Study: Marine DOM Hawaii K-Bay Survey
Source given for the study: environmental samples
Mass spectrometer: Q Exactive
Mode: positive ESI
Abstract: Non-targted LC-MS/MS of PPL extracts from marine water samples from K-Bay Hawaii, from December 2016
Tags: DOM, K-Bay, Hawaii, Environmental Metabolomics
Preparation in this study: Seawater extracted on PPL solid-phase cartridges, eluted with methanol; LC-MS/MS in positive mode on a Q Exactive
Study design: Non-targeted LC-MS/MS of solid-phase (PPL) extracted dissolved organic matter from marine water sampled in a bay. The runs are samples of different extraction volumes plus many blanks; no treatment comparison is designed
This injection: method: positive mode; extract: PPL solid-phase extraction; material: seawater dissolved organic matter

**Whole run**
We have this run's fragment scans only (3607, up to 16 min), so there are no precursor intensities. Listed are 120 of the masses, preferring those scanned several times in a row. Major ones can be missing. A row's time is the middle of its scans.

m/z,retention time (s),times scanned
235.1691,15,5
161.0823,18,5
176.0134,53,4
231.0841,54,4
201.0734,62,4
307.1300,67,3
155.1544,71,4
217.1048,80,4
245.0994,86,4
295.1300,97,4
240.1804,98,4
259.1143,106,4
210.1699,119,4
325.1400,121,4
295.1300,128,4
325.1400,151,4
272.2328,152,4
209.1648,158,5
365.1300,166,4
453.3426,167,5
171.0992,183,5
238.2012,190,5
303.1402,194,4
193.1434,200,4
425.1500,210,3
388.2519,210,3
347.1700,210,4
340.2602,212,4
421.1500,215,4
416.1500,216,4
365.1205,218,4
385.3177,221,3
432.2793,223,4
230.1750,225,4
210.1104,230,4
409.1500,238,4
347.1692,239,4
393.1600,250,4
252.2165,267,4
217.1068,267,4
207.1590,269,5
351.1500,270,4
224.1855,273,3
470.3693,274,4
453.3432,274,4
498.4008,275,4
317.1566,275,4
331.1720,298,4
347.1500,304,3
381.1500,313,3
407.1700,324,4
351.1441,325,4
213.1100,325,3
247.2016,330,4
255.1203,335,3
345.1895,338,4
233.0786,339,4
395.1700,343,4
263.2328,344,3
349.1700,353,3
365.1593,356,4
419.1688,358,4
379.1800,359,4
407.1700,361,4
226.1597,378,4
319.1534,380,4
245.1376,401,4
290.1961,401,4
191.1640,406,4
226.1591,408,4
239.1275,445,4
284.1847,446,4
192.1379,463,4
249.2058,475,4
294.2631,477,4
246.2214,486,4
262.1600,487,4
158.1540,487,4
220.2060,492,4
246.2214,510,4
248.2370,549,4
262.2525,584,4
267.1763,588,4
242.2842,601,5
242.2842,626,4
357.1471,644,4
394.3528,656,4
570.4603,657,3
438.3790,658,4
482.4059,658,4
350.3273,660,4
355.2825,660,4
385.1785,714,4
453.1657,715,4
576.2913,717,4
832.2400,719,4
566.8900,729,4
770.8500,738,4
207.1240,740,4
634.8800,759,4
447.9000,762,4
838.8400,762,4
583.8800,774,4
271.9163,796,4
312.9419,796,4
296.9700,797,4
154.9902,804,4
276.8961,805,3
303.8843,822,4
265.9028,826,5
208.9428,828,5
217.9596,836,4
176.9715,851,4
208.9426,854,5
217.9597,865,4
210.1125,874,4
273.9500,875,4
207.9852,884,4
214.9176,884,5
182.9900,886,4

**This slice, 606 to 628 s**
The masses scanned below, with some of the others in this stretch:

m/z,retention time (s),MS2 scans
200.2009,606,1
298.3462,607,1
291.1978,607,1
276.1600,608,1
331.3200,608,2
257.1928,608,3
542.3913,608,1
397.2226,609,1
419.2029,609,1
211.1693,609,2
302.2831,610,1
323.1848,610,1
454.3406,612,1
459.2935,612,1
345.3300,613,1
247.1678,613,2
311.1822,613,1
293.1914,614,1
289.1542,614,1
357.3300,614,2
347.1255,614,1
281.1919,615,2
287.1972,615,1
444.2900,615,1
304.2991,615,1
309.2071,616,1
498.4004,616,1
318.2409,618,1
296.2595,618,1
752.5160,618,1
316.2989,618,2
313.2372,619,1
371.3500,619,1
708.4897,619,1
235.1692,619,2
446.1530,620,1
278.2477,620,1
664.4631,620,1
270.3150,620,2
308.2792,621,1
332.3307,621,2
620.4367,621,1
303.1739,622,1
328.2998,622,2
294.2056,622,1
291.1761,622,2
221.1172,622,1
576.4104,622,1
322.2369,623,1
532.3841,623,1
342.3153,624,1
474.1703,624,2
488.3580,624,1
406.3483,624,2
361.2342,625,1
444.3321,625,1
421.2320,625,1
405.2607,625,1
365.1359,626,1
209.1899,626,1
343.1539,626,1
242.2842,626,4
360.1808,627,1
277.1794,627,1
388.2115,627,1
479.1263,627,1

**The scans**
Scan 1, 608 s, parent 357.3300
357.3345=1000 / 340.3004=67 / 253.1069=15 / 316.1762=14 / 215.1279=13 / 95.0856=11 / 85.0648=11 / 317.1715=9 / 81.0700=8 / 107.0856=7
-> Small ions: 107.0856 C8H11+, 95.0856 C7H11+, 81.0700 C6H9+. Formula: undetermined. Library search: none.

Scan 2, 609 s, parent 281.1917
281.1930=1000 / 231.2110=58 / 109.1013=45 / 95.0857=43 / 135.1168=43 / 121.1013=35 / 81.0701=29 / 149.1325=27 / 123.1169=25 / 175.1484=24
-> Small ions: 149.1325 C11H17+, 135.1168 C10H15+, 123.1169 C9H15+, 121.1013 C9H13+, 109.1013 C8H13+, 95.0857 C7H11+, 81.0701 C6H9+. Ranked ion formulas (unconfirmed): C17H29OS+ 0.08. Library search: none.

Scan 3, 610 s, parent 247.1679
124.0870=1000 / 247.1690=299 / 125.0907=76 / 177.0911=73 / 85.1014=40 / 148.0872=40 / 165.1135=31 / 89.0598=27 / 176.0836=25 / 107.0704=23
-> Best ion formula, uncertain: C12H19N6+. This spectrum alone may not be enough to confirm it. Confidence 0.73.
Peak formulas, by exact mass: 85.1014 C6H13+; 124.0870 C6H10N3+; 247.1690 C12H19N6+ (precursor)

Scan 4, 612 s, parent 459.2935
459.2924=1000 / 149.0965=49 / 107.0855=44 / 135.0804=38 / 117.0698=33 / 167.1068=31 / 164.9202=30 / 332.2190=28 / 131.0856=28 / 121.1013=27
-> Small ions: 131.0856 C10H11+, 121.1013 C9H13+, 117.0698 C9H9+, 107.0855 C8H11+. Ranked ion formulas (unconfirmed): C24H43O8+ 0.31. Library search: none. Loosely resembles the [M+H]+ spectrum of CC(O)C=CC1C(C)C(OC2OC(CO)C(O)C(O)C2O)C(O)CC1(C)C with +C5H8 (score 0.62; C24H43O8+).

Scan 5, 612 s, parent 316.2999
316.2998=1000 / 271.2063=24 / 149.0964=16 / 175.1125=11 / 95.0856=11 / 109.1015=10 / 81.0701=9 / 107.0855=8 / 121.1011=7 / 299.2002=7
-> Small ions: 121.1011 C9H13+, 109.1015 C8H13+, 107.0855 C8H11+, 95.0856 C7H11+, 81.0701 C6H9+. Formula: undetermined. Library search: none.

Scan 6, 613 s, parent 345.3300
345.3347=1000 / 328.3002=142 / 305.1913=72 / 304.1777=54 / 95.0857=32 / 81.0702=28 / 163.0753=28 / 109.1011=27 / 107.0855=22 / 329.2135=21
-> Small ions: 109.1011 C8H13+, 107.0855 C8H11+, 95.0857 C7H11+, 81.0702 C6H9+. Formula: undetermined. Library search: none.

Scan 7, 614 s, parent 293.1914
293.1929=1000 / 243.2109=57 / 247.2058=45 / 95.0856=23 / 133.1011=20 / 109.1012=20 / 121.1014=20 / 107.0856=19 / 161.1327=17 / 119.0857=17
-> Small ions: 161.1327 C12H17+, 133.1011 C10H13+, 121.1014 C9H13+, 119.0857 C9H11+, 109.1012 C8H13+, 107.0856 C8H11+, 95.0856 C7H11+. Formula: undetermined. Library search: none.

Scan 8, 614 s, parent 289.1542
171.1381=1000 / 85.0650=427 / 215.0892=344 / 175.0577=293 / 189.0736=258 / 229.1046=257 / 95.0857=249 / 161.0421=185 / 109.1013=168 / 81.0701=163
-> Small ions: 109.1013 C8H13+, 95.0857 C7H11+, 81.0701 C6H9+. Formula: undetermined. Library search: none.

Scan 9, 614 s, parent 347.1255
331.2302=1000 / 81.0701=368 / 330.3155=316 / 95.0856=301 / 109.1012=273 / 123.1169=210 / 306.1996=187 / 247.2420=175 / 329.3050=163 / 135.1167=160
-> Best ion formula, uncertain: C20H20NaO4+.

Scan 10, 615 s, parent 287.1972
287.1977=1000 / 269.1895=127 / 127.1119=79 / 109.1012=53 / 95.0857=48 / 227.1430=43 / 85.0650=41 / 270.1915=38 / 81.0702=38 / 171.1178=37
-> Small ions: 109.1012 C8H13+, 95.0857 C7H11+, 81.0702 C6H9+. Ranked ion formulas (unconfirmed): C17H28NaO2+ 0.08. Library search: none.

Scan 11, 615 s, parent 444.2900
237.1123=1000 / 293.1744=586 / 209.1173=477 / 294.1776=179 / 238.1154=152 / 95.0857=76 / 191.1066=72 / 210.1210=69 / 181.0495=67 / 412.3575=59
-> Small ions: 95.0857 C7H11+. Formula: undetermined. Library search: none.

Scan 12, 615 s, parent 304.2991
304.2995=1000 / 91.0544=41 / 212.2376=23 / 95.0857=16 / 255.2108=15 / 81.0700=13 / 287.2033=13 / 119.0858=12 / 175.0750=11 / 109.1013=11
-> The ion is C21H38N+. Confidence 0.98.
Peak formulas, by exact mass: 81.0700 C6H9+; 91.0544 C7H7+; 95.0857 C7H11+; 109.1013 C8H13+; 119.0858 C9H11+; 212.2376 C14H30N+; 304.2995 C21H38N+ (precursor)

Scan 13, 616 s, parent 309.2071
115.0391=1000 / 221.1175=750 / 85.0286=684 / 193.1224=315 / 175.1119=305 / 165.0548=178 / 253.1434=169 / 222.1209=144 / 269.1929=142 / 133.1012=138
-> Best ion formula, uncertain: C18H29O4+. Confidence 0.80.
Peak formulas, by exact mass: 85.0286 C4H5O2+; 115.0391 C5H7O3+; 133.1012 C10H13+; 165.0548 C9H9O3+; 175.1119 C12H15O+; 193.1224 C12H17O2+; 221.1175 C13H17O3+; 253.1434 C14H21O4+

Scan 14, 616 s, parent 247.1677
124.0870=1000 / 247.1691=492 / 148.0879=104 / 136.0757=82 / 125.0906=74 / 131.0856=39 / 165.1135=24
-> Best ion formula, uncertain: C12H19N6+. Confidence 0.74.
Peak formulas, by exact mass: 124.0870 C6H10N3+; 148.0879 C8H10N3+; 247.1691 C12H19N6+ (precursor)

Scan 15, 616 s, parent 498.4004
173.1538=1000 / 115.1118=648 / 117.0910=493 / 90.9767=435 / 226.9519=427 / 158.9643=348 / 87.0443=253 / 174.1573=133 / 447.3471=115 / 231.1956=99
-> C25H56NO8+; most likely C25H52O8 as [M+NH4]+. No structure assigned. Confidence 0.99. Class: Organooxygen compounds.
Peak formulas, by exact mass: 87.0443 C4H7O2+; 115.1118 C7H15O+; 117.0910 C6H13O2+; 173.1538 C10H21O2+; 231.1956 C13H27O3+

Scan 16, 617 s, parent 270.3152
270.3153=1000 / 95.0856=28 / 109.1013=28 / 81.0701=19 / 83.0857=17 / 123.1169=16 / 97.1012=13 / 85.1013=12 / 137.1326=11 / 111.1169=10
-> The ion is C18H40N+.

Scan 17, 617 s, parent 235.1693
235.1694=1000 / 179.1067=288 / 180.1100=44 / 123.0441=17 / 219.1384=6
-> Likely 3,5-Ditert-butyl-4-hydroxybenzaldehyde, CC(C)(C)c1cc(C=O)cc(C(C)(C)C)c1O (C15H22O2, [M+H]+). Confidence 0.82.
Ranked candidates for C15H22O2 [M+H]+: 0.82 3,5-Ditert-butyl-4-hydroxybenzaldehyde, CC(C)(C)c1cc(C=O)cc(C(C)(C)C)c1O; 0.05 3,5-Di-tert-butylsalicylaldehyde, CC(C)(C)c1cc(C=O)c(O)c(C(C)(C)C)c1; 0.13 none of these
Peak formulas, by exact mass: 123.0441 C7H7O2+; 179.1067 C11H15O2+ (*c1cc(C=O)cc(C(C)(C)C)c1O); 235.1694 C15H23O2+ (precursor)

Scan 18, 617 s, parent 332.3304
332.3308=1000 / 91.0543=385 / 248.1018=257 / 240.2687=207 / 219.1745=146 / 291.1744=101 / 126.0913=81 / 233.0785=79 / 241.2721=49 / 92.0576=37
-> [M]+ of C23H42N; a weak lead is Benzyl-dimethyl-tetradecylammonium, CCCCCCCCCCCCCC[N+](C)(C)Cc1ccccc1 or something close to it.

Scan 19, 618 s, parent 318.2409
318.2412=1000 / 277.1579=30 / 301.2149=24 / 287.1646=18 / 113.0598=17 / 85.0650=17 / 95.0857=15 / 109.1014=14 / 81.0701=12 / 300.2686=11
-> The ion is C18H33NNaO2+. Another ion of the same compound would help confirm this. Confidence 0.97.
Peak formulas, by exact mass: 81.0701 C6H9+; 85.0650 C5H9O+; 95.0857 C7H11+; 109.1014 C8H13+; 113.0598 C6H9O2+; 301.2149 C18H30NaO2+; 318.2412 C18H33NNaO2+ (precursor)

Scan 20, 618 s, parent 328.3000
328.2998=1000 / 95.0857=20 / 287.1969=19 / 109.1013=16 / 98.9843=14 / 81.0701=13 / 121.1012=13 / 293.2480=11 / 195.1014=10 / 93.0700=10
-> Best ion formula, uncertain: C23H38N+. A better scan would help confirm this. Confidence 0.79.
Ranked candidates for C23H37N [M+H]+: 0.13 CC(CC#N)C1CCC2C3CCC4CCCCC4(C)C3CCC12C; 0.03 CC1=C2CC3(CN4CC4)CCC(C4CCCCC4)C2(CC1)C3(C)C; 0.84 none of these
Peak formulas, by exact mass: 81.0701 C6H9+; 93.0700 C7H9+; 95.0857 C7H11+; 109.1013 C8H13+; 121.1012 C9H13+; 328.2998 C23H38N+ (precursor)

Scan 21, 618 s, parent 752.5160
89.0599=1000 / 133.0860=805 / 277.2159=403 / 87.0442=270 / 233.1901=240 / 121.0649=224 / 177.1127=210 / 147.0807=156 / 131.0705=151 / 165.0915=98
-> [M+NH4]+ of C38H70O13; best candidate, uncertain: CC(C)(C)CC(C)(C)c1ccc(OCCOCCOCCOCCOCCOCCOCCOCCOCCOCCOCCOCCO)cc1. Confidence 0.58.
Ranked candidates for C38H70O13 [M+NH4]+: 0.58 CC(C)(C)CC(C)(C)c1ccc(OCCOCCOCCOCCOCCOCCOCCOCCOCCOCCOCCOCCO)cc1; 0.08 CCCCCCCCc1ccc(OCCOCCOCCOCCOCCOCCOCCOCCOCCOCCOCCOCCO)cc1; 0.34 none of these
Peak formulas, by exact mass: 87.0442 C4H7O2+; 89.0599 C4H9O2+; 121.0649 C8H9O+; 131.0705 C6H11O3+; 133.0860 C6H13O3+; 147.0807 C10H11O+; 165.0915 C10H13O2+; 177.1127 C8H17O4+; 233.1901 C16H25O+; 277.2159 C18H29O2+

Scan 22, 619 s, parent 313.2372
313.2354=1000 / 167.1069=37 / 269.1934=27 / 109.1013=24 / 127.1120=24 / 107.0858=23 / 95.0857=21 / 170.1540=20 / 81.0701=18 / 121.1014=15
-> The ion is C18H33O4+. A better scan would help confirm this. Confidence 0.92.
Peak formulas, by exact mass: 81.0701 C6H9+; 95.0857 C7H11+; 107.0858 C8H11+; 109.1013 C8H13+; 121.1014 C9H13+; 127.1120 C8H15O+; 167.1069 C10H15O2+; 313.2354 C18H33O4+ (precursor)

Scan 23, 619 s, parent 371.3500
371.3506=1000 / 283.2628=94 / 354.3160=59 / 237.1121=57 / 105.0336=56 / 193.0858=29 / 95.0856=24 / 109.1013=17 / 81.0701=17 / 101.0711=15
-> Small ions: 109.1013 C8H13+, 101.0711 C4H9N2O+, 95.0856 C7H11+, 81.0701 C6H9+. Formula: undetermined. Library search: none.

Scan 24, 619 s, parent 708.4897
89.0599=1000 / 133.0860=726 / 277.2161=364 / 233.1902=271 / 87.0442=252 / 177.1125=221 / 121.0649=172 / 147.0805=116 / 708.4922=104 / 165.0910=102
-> [M+NH4]+ of C36H66O12; best candidate, uncertain: Octoxynol-11, CC(C)(C)CC(C)(C)c1ccc(OCCOCCOCCOCCOCCOCCOCCOCCOCCOCCOCCO)cc1. Confidence 0.58.
Ranked candidates for C36H66O12 [M+NH4]+: 0.58 Octoxynol-11, CC(C)(C)CC(C)(C)c1ccc(OCCOCCOCCOCCOCCOCCOCCOCCOCCOCCOCCO)cc1; 0.08 CCCCCCCCc1ccc(OCCOCCOCCOCCOCCOCCOCCOCCOCCOCCOCCO)cc1; 0.34 none of these
Peak formulas, by exact mass: 87.0442 C4H7O2+; 89.0599 C4H9O2+; 121.0649 C8H9O+; 133.0860 C6H13O3+; 147.0805 C10H11O+; 165.0910 C10H13O2+; 177.1125 C8H17O4+; 233.1902 C16H25O+; 277.2161 C18H29O2+; 708.4922 C36H70NO12+ (precursor)

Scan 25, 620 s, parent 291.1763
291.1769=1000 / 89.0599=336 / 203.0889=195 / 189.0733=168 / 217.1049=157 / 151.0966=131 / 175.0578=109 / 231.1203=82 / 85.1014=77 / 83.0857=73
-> Best ion formula, uncertain: C18H27OS+. Confidence 0.90.
Peak formulas, by exact mass: 83.0857 C6H11+; 85.1014 C6H13+; 175.0578 C11H11S+; 189.0733 C12H13S+; 203.0889 C13H15S+; 217.1049 C14H17S+; 231.1203 C15H19S+; 291.1769 C18H27OS+ (precursor)

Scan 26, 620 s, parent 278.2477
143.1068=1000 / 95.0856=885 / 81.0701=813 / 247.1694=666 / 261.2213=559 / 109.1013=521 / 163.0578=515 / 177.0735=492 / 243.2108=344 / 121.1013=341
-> The ion is C18H32NO+. A better scan would help confirm this. Confidence 0.94.
Peak formulas, by exact mass: 81.0701 C6H9+; 95.0856 C7H11+; 109.1013 C8H13+; 121.1013 C9H13+; 243.2108 C18H27+; 261.2213 C18H29O+

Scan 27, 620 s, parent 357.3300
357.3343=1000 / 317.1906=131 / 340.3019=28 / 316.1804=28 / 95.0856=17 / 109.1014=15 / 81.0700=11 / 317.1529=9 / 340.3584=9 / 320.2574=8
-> Small ions: 109.1014 C8H13+, 95.0856 C7H11+, 81.0700 C6H9+. Formula: undetermined. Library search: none.

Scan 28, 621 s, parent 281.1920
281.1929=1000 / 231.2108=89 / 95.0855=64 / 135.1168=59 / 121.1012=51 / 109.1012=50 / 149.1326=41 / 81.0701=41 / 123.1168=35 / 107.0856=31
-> Small ions: 149.1326 C11H17+, 135.1168 C10H15+, 123.1168 C9H15+, 121.1012 C9H13+, 109.1012 C8H13+, 107.0856 C8H11+, 95.0855 C7H11+, 81.0701 C6H9+. Ranked ion formulas (unconfirmed): C17H29OS+ 0.08. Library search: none.

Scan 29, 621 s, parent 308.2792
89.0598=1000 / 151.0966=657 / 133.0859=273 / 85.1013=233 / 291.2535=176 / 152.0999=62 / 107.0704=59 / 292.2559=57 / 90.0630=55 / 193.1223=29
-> [M+NH4]+ of C16H34O4; a weak lead is 2-[2-(2-decoxyethoxy)ethoxy]ethanol, CCCCCCCCCCOCCOCCOCCO or something close to it. Confidence 0.55.
Peak formulas, by exact mass: 85.1013 C6H13+; 107.0704 C4H11O3+; 151.0966 C6H15O4+; 291.2535 C16H35O4+

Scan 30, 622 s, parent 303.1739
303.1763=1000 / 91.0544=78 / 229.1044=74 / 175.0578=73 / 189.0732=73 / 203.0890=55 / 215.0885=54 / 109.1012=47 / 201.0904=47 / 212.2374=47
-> Small ions: 109.1012 C8H13+, 91.0544 C7H7+. Often a marker: 91.0544 (benzyl or tropylium); isomers are possible. Formula: undetermined. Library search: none.

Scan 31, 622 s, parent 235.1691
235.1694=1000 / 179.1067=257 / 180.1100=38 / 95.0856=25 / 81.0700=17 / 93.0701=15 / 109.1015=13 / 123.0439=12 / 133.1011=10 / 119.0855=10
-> The ion is C15H23O2+. Confidence 1.00.
Peak formulas, by exact mass: 81.0700 C6H9+; 93.0701 C7H9+; 95.0856 C7H11+; 109.1015 C8H13+; 123.0439 C7H7O2+; 179.1067 C11H15O2+; 235.1694 C15H23O2+ (precursor)

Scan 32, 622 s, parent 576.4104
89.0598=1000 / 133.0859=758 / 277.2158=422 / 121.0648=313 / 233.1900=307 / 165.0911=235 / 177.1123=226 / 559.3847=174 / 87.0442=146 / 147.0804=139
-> [M+NH4]+ of C30H54O9; best candidate, uncertain: Anapoe-X-114, CC(C)(C)CC(C)(C)c1ccc(OCCOCCOCCOCCOCCOCCOCCOCCO)cc1. Confidence 0.52.
Ranked candidates for C30H54O9 [M+NH4]+: 0.52 Anapoe-X-114, CC(C)(C)CC(C)(C)c1ccc(OCCOCCOCCOCCOCCOCCOCCOCCO)cc1; 0.11 CCCCCCCCc1ccc(OCCOCCOCCOCCOCCOCCOCCOCCO)cc1; 0.37 none of these
Peak formulas, by exact mass: 87.0442 C4H7O2+; 89.0598 C4H9O2+; 121.0648 C8H9O+; 133.0859 C6H13O3+; 147.0804 C10H11O+; 165.0911 C10H13O2+; 177.1123 C8H17O4+; 233.1900 C16H25O+; 277.2158 C18H29O2+; 559.3847 C30H55O9+

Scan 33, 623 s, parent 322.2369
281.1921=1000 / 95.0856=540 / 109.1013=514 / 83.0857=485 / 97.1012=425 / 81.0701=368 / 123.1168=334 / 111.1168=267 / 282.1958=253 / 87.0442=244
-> Best ion formula, uncertain: C17H33NNaO3+. Another ion of the same compound would help confirm this. Confidence 0.55.
Peak formulas, by exact mass: 81.0701 C6H9+; 83.0857 C6H11+; 87.0442 C4H7O2+; 95.0856 C7H11+; 97.1012 C7H13+; 109.1013 C8H13+; 111.1168 C8H15+; 123.1168 C9H15+

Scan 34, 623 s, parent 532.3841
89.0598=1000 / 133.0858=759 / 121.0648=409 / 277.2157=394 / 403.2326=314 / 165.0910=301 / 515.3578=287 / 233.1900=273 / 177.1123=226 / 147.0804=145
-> Likely CC(C)(C)CC(C)(C)c1ccc(OCCOCCOCCOCCOCCOCCOCCO)cc1 (C28H50O8, [M+NH4]+). Confidence 0.74. Class: Benzene and substituted derivatives.
Ranked candidates for C28H50O8 [M+NH4]+: 0.74 CC(C)(C)CC(C)(C)c1ccc(OCCOCCOCCOCCOCCOCCOCCO)cc1; 0.26 none of these
Peak formulas, by exact mass: 121.0648 C8H9O+; 147.0804 C10H11O+; 165.0910 C10H13O2+; 233.1900 C16H25O+ (*CCOc1ccc(C(C)(C)CC(C)(C)C)cc1); 277.2157 C18H29O2+ (*CCOCCOc1ccc(C(C)(C)CC(C)(C)C)cc1); 403.2326 C20H35O8+ (*c1ccc(OCCOCCOCCOCCOCCOCCOCCO)cc1); 515.3578 C28H51O8+

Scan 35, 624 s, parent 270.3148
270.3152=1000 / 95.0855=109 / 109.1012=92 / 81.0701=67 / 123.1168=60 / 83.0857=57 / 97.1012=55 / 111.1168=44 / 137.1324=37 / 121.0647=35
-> The ion is C18H40N+.

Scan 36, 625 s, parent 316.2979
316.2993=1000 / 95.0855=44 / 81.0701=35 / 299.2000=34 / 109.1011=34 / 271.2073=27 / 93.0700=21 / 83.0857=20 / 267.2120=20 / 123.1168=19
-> Small ions: 123.1168 C9H15+, 109.1011 C8H13+, 95.0855 C7H11+, 93.0700 C7H9+, 83.0857 C6H11+, 81.0701 C6H9+. Formula: undetermined. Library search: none.

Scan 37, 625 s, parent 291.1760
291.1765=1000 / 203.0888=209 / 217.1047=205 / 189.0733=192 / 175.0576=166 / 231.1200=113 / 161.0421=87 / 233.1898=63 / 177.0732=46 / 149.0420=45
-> Best ion formula, uncertain: C18H27OS+. Confidence 0.90.
Peak formulas, by exact mass: 149.0420 C9H9S+; 161.0421 C10H9S+; 175.0576 C11H11S+; 177.0732 C11H13S+; 189.0733 C12H13S+; 203.0888 C13H15S+; 217.1047 C14H17S+; 231.1200 C15H19S+; 233.1898 C16H25O+; 291.1765 C18H27OS+ (precursor)

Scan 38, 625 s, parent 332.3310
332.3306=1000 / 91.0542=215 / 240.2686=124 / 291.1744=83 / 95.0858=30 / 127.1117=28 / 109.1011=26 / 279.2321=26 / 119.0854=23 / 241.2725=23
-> [M]+ of C23H42N; a weak lead is Benzyl-dimethyl-tetradecylammonium, CCCCCCCCCCCCCC[N+](C)(C)Cc1ccccc1 or something close to it. Confidence 0.56.
Peak formulas, by exact mass: 91.0542 C7H7+; 95.0858 C7H11+; 109.1011 C8H13+; 119.0854 C9H11+; 240.2686 C16H34N+; 332.3306 C23H42N+ (precursor)

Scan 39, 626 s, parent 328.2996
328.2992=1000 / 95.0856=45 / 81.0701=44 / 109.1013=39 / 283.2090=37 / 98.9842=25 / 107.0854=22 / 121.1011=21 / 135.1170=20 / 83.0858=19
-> Best ion formula, uncertain: C23H38N+. Confidence 0.54.
Ranked candidates for C23H37N [M+H]+: 0.10 C=CC=C1CCC2C(CCC3(C)C(C(C)=N)CCC23)C1(C)CCC; 0.90 none of these
Peak formulas, by exact mass: 81.0701 C6H9+; 83.0858 C6H11+; 95.0856 C7H11+; 107.0854 C8H11+; 109.1013 C8H13+; 121.1011 C9H13+; 135.1170 C10H15+; 328.2992 C23H38N+ (precursor)

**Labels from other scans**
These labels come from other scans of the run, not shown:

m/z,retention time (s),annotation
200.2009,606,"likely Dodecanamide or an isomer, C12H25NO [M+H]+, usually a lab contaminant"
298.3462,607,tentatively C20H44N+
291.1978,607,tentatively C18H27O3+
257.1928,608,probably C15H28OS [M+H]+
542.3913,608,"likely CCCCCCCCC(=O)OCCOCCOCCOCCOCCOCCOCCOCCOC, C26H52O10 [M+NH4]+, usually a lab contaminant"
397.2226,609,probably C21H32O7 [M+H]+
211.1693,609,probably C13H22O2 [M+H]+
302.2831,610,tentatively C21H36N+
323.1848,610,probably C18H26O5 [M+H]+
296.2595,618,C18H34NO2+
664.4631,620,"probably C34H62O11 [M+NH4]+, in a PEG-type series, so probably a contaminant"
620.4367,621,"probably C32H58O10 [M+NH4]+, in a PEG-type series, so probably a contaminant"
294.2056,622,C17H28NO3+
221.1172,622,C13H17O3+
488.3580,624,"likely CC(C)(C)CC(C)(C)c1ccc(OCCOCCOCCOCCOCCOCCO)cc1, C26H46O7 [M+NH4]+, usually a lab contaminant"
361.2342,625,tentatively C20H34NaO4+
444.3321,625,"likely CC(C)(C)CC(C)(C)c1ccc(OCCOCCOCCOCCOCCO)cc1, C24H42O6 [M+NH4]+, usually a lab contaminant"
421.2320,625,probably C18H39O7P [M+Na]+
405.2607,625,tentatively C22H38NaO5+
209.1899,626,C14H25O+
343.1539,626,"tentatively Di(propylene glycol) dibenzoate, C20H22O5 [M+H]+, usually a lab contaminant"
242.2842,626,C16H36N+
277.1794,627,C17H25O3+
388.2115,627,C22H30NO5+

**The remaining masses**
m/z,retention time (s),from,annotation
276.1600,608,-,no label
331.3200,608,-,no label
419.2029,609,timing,probably [M+Na]+ of the molecule that gives 397.2226 (C21H32O7)
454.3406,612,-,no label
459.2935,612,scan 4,no label
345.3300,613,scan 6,no label
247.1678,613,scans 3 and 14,tentatively C12H19N6+
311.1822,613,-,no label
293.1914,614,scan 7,no label
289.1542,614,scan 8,no label
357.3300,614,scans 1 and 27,no label
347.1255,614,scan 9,tentatively C20H20NaO4+
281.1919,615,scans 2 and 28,no label
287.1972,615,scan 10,no label
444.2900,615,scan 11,no label
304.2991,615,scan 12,C21H38N+
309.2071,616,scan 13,tentatively C18H29O4+
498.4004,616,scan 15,probably C25H52O8 [M+NH4]+
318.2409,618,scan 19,probably C18H33NNaO2+
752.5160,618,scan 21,"tentatively CC(C)(C)CC(C)(C)c1ccc(OCCOCCOCCOCCOCCOCCOCCOCCOCCOCCOCCOCCO)cc1, C38H70O13 [M+NH4]+, usually a lab contaminant"
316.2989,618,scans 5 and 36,no label
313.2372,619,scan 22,probably C18H33O4+
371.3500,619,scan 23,no label
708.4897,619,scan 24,"tentatively Octoxynol-11, C36H66O12 [M+NH4]+, usually a lab contaminant"
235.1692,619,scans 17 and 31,"likely 3,5-Ditert-butyl-4-hydroxybenzaldehyde, C15H22O2 [M+H]+, usually a lab contaminant"
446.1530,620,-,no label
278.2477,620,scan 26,probably C18H32NO+
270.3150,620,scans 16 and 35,probably C18H40N+
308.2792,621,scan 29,"tentatively 2-[2-(2-decoxyethoxy)ethoxy]ethanol or an isomer, C16H34O4 [M+NH4]+, usually a lab contaminant"
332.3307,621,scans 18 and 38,"tentatively Benzyl-dimethyl-tetradecylammonium or an isomer, C23H42N [M]+, usually a lab contaminant"
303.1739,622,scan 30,no label
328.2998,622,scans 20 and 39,tentatively C23H38N+
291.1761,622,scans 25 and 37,tentatively C18H27OS+
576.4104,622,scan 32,"tentatively Anapoe-X-114, C30H54O9 [M+NH4]+, usually a lab contaminant"
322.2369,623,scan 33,tentatively C17H33NNaO3+
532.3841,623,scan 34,"likely CC(C)(C)CC(C)(C)c1ccc(OCCOCCOCCOCCOCCOCCOCCO)cc1, C28H50O8 [M+NH4]+, usually a lab contaminant"
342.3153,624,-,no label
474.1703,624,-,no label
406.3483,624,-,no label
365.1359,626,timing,"probably [M+Na]+ of the molecule that gives 343.1539 (tentatively Di(propylene glycol) dibenzoate), usually a lab contaminant"
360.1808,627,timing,"probably [M+NH4]+ of the molecule that gives 343.1539 (tentatively Di(propylene glycol) dibenzoate), usually a lab contaminant"
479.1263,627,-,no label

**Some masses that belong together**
- At 609 s, 2 masses probably come from one molecule, C21H32O7: 397.2226 [M+H]+ and 419.2029 [M+Na]+.
- At 626 s, 3 masses probably come from one molecule, tentatively Di(propylene glycol) dibenzoate (C20H22O5), usually a lab contaminant: 343.1539 [M+H]+, 365.1359 [M+Na]+ and 360.1808 [M+NH4]+.